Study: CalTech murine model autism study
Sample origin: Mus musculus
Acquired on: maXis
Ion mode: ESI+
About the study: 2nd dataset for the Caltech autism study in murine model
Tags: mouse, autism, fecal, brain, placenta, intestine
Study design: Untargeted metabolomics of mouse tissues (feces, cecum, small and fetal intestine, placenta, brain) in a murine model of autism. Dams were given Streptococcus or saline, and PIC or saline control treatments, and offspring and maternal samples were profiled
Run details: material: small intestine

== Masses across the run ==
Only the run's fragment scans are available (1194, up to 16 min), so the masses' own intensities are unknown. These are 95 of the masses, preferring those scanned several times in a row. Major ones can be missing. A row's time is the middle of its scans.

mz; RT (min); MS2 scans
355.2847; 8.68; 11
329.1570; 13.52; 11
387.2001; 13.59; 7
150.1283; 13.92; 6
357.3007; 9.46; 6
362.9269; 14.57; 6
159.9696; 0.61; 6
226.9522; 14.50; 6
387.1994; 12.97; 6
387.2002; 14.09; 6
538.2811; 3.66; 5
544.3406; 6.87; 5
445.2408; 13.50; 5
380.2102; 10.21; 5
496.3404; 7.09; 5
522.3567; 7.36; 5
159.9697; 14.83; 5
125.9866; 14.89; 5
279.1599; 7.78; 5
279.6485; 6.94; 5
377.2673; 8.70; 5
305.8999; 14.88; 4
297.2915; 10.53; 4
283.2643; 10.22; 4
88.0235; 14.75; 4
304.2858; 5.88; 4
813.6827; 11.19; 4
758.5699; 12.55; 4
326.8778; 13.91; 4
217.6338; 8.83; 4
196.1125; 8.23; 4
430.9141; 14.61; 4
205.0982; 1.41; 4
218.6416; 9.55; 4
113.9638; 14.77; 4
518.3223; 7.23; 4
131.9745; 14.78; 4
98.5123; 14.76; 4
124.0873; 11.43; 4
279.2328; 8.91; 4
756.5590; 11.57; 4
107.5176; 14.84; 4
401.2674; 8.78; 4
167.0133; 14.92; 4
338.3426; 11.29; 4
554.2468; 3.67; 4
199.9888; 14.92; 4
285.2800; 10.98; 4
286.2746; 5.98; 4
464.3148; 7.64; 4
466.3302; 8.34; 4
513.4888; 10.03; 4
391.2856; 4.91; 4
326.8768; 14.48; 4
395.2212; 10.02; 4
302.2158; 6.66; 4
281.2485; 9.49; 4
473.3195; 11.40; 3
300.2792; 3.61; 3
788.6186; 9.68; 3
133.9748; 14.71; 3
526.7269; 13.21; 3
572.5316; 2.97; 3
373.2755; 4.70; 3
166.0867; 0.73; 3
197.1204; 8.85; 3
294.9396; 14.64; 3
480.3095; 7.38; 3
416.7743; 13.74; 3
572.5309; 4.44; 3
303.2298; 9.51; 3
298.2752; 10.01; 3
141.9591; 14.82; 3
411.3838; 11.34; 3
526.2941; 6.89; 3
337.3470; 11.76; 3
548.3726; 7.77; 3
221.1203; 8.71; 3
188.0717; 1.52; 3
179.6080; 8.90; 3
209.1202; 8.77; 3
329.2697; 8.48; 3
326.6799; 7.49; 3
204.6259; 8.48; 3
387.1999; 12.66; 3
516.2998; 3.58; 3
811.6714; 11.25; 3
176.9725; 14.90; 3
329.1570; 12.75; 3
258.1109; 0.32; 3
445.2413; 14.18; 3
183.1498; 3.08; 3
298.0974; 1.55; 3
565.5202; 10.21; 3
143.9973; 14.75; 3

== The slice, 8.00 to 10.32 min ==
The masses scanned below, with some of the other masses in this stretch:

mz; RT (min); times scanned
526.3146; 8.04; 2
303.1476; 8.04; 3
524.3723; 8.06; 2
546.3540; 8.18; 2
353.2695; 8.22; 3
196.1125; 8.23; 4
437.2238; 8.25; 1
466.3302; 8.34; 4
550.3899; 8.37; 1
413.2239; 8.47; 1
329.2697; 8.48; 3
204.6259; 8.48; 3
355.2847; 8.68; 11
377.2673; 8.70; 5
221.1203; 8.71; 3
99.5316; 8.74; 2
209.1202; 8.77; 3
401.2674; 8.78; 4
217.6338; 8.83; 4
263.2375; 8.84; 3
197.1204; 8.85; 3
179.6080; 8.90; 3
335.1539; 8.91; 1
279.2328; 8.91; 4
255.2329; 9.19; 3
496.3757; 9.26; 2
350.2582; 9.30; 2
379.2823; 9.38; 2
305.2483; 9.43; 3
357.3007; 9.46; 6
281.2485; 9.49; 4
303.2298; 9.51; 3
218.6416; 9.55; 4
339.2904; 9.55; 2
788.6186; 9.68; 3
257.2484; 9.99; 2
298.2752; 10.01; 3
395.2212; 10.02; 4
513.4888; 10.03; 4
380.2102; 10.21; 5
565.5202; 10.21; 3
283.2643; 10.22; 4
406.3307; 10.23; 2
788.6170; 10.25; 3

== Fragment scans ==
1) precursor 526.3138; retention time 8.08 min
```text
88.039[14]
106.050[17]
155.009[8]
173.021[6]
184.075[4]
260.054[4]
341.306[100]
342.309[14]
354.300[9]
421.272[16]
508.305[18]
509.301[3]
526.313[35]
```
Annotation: [M+H]+ of LPS 18:0, C24H48NO9P.
Fragment ions: 526.313: precursor; 508.305: C24H47NO8P+ (H2O lost); 421.272: C21H42O6P+; 354.300: C21H40NO3+; 341.306: C21H41O3+; 184.075: C12H10NO+; 173.021: C3H10O6P+; 155.009: C3H8O5P+; 106.050: C3H8NO3+; 88.039: C3H6NO2+

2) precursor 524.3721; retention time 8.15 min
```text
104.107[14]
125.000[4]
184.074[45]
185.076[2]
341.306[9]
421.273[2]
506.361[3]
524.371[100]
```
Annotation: [M+H]+ of LPC 18:0, C26H54NO7P (rule-based lipid annotation). The spectrum gives chain length, not branching or attachment site.
Fragment ions: 524.371: precursor; 506.361: C26H53NO6P+ (H2O lost); 341.306: C21H41O3+; 125.000: C2H6O4P+; 104.107: C5H14NO+

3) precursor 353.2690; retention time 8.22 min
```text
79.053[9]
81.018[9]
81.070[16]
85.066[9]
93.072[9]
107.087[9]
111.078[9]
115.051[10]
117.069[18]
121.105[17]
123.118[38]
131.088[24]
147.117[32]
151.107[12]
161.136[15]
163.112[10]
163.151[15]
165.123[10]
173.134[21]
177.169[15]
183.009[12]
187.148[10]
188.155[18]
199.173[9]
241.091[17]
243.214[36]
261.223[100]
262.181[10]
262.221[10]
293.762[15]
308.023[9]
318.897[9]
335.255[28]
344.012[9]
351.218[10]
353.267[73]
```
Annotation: Tentatively the lipid MG 18:3 (C21H36O4, [M+H]+).

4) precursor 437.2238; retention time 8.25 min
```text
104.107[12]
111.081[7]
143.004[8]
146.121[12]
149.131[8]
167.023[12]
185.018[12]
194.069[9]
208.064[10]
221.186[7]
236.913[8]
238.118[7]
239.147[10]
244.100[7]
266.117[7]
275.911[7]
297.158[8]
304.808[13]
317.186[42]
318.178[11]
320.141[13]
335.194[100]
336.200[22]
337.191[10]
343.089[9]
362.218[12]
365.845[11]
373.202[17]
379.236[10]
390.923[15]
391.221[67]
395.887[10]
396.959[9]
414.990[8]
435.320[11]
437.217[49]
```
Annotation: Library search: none. No confident formula.

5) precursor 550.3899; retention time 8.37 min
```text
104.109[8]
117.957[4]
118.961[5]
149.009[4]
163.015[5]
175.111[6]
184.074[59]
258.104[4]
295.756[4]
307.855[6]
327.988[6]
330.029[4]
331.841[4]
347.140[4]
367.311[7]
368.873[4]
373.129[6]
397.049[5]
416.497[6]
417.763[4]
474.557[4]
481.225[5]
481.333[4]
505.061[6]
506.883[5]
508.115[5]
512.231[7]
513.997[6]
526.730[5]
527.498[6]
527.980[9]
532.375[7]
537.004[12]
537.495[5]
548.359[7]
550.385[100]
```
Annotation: Ion formula probably C28H57NO7P+.
Fragment ions: 550.385: precursor; 532.375: C28H55NO6P+ (H2O lost); 175.111: C12H15O+; 163.015: C5H8O4P+

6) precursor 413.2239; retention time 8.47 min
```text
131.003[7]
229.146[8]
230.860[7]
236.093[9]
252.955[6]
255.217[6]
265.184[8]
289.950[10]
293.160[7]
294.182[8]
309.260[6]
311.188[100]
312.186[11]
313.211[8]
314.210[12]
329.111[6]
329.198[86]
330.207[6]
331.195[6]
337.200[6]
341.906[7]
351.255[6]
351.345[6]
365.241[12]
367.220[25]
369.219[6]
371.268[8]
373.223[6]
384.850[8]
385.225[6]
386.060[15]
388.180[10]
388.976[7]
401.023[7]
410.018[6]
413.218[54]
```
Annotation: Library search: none. No confident formula.

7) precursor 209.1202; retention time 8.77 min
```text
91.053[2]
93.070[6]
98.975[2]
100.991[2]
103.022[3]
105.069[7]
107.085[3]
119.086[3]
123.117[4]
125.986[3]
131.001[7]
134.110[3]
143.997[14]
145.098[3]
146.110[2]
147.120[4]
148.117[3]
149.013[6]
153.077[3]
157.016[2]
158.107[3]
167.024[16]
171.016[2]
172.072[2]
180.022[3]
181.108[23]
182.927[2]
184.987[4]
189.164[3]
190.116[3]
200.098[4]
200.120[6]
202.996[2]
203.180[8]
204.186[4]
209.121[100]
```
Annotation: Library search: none. No confident formula.

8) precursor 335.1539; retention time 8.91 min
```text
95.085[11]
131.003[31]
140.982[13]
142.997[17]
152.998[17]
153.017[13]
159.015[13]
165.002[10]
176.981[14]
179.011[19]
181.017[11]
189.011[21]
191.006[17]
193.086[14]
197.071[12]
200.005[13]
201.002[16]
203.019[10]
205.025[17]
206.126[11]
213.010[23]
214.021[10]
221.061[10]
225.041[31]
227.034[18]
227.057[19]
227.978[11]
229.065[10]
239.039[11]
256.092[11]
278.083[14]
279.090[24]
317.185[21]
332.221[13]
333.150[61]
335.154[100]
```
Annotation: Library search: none. No confident formula. Neutral losses: C4H8 to 279.090.

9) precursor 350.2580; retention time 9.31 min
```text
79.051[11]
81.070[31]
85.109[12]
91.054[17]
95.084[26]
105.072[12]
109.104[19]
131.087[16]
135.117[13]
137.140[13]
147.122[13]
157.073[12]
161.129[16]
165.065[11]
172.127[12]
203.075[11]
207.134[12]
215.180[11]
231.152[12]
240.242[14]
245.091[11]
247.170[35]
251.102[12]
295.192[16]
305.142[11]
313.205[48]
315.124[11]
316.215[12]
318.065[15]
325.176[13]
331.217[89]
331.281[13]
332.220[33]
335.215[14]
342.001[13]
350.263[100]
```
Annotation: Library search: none. No confident formula.

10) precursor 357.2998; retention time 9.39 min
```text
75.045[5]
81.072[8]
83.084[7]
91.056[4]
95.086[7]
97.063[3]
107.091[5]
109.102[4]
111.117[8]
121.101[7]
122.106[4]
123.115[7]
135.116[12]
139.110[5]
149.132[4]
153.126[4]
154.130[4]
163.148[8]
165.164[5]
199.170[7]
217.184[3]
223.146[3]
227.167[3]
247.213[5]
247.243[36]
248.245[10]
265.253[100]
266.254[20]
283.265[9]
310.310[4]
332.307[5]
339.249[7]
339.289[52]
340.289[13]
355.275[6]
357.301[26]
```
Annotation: [M+H]+ of C21H40O4. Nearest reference: MG 18:1; the fit is partial. The chain is known only by its carbons and double bonds.
Fragment ions: 357.301: precursor; 339.289: C21H39O3+ (H2O lost); 283.265: C18H35O2+ (C3H6O2 lost); 265.253: C18H33O+ (C3H8O3 lost); 247.243: C18H31+; 165.164: C12H21+; 163.148: C12H19+; 153.126: C10H17O+; 149.132: C11H17+; 135.116: C10H15+; 121.101: C9H13+; 111.117: C8H15+; 109.102: C8H13+; 95.086: C7H11+; 75.045: C3H7O2+

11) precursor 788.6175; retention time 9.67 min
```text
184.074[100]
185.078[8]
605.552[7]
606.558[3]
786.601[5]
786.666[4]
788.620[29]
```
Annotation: Lipid: PC 36:1 (C44H86NO8P, [M+H]+). Only the total of carbons and double bonds is known.

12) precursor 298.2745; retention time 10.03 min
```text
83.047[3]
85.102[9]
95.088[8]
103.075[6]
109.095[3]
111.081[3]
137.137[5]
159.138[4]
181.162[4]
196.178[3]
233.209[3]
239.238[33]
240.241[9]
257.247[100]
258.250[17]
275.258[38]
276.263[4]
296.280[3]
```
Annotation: The ion is C18H36NO2+.
Fragment ions: 257.247: C16H33O2+ (C2H3N lost); 239.238: C16H31O+ (C2H5NO lost); 159.138: C9H19O2+; 103.075: C5H11O2+; 85.102: C6H13+

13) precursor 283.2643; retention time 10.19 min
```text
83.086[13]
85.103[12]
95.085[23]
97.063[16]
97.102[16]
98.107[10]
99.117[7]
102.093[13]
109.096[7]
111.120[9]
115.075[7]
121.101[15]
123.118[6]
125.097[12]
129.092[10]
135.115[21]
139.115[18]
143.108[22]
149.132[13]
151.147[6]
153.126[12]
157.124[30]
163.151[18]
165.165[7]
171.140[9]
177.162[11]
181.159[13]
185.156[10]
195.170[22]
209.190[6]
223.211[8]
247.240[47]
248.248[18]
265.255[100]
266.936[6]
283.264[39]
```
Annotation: The ion is C18H35O2+.

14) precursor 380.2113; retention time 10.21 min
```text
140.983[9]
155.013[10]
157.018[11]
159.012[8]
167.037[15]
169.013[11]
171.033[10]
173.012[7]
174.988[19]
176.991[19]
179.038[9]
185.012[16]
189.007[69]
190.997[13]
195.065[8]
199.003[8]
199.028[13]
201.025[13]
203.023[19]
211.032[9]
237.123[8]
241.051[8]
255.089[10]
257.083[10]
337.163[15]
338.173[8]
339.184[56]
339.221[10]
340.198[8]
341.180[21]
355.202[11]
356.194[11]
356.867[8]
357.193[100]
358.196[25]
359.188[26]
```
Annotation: Likely metal adduct ion.

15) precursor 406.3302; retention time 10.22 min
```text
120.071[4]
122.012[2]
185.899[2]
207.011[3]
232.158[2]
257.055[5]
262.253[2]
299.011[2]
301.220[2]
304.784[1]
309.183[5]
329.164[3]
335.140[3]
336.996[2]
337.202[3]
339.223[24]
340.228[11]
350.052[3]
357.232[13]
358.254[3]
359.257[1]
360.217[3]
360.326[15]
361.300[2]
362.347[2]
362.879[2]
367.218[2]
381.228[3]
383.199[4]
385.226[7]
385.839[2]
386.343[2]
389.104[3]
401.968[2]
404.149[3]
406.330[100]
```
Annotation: Ion formula probably C25H44NO3+.

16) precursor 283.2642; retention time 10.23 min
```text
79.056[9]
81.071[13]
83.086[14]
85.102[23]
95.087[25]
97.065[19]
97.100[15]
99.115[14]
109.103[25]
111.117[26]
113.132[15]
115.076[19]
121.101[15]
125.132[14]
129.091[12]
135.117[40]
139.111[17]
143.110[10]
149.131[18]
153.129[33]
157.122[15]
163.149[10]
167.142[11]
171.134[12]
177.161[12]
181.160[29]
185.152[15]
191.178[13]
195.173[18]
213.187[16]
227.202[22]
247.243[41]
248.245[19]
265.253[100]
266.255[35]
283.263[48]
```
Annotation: The ion is C18H35O2+.
Fragment ions: 283.263: precursor; 265.253: C18H33O+ (H2O lost); 247.243: C18H31+ (2 H2O lost); 195.173: C13H23O+ (C5H12O lost); 167.142: C11H19O+; 157.122: C9H17O2+; 139.111: C9H15O+; 135.117: C10H15+; 129.091: C7H13O2+; 125.132: C9H17+; 121.101: C9H13+; 115.076: C6H11O2+; 113.132: C8H17+; 111.117: C8H15+; 97.100: C7H13+; 97.065: C6H9O+; 95.087: C7H11+; 85.102: C6H13+; 83.086: C6H11+

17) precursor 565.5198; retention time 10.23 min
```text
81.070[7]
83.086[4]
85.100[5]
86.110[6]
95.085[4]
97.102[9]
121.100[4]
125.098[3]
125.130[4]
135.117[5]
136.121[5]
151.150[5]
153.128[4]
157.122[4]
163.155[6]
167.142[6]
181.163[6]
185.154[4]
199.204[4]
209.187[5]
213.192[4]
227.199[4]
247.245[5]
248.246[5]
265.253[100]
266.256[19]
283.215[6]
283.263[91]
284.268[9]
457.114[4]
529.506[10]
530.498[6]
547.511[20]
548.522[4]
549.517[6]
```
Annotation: The ion is C36H69O4+.
Fragment ions: 547.511: C36H67O3+ (H2O lost); 283.263: C18H35O2+; 265.253: C18H33O+; 185.154: C11H21O2+; 167.142: C11H19O+; 153.128: C10H17O+; 135.117: C10H15+; 121.100: C9H13+; 97.102: C7H13+; 85.100: C6H13+; 83.086: C6H11+; 81.070: C6H9+

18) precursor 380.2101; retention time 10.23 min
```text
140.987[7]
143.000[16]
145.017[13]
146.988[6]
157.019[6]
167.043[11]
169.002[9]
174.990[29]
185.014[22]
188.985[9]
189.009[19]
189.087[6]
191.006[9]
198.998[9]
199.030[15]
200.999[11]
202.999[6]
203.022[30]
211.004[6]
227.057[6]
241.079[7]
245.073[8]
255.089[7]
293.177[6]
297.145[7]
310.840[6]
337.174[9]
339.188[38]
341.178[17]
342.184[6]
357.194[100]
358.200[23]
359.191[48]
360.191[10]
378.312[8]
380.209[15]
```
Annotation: Likely metal adduct ion.

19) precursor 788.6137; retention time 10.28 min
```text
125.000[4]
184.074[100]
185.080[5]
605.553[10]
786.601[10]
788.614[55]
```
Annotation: [M+H]+ of PC 36:1, C44H86NO8P (rule-based lipid annotation).
Fragment ions: 788.614: precursor; 185.080: C9H13O4+; 184.074: C5H15NO4P+

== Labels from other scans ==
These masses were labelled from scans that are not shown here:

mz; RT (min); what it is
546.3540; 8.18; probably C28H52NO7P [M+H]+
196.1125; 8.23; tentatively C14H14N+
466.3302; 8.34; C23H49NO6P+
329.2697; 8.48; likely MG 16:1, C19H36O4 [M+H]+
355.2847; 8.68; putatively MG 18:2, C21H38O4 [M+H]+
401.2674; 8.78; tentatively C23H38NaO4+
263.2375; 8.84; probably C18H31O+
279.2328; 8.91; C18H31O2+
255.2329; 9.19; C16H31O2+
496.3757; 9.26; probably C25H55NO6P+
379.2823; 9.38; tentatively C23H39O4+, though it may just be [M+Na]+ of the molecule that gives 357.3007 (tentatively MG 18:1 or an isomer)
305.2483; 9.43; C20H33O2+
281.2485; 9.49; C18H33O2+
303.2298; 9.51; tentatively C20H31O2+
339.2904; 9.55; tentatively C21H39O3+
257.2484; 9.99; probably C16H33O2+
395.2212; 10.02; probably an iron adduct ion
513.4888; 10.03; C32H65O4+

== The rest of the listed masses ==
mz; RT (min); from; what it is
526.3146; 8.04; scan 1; LPS 18:0, C24H48NO9P [M+H]+
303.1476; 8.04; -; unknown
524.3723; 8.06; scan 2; LPC 18:0, C26H54NO7P [M+H]+
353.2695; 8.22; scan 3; tentatively MG 18:3, C21H36O4 [M+H]+
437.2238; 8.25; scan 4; unknown
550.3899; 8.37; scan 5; tentatively C28H57NO7P+
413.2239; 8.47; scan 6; unknown
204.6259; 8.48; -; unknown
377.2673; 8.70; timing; probably [M+Na]+ of the molecule that gives 355.2847 (putatively MG 18:2)
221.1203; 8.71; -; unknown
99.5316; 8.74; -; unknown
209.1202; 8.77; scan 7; unknown
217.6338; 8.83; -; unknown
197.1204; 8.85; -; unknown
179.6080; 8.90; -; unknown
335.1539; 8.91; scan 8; unknown
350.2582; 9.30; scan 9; unknown
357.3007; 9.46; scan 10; tentatively MG 18:1 or an isomer, C21H40O4 [M+H]+
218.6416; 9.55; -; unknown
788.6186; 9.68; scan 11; PC 36:1, C44H86NO8P [M+H]+
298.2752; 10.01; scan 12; C18H36NO2+
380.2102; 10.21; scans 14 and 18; probably a metal adduct ion
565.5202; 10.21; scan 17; C36H69O4+
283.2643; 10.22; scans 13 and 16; probably C18H35O2+
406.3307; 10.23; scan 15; tentatively C25H44NO3+
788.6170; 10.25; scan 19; PC 36:1, C44H86NO8P [M+H]+

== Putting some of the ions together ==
- At 8.68 min, 2 masses probably come from one molecule, putatively MG 18:2 (C21H38O4): 355.2847 [M+H]+ and 377.2673 [M+Na]+.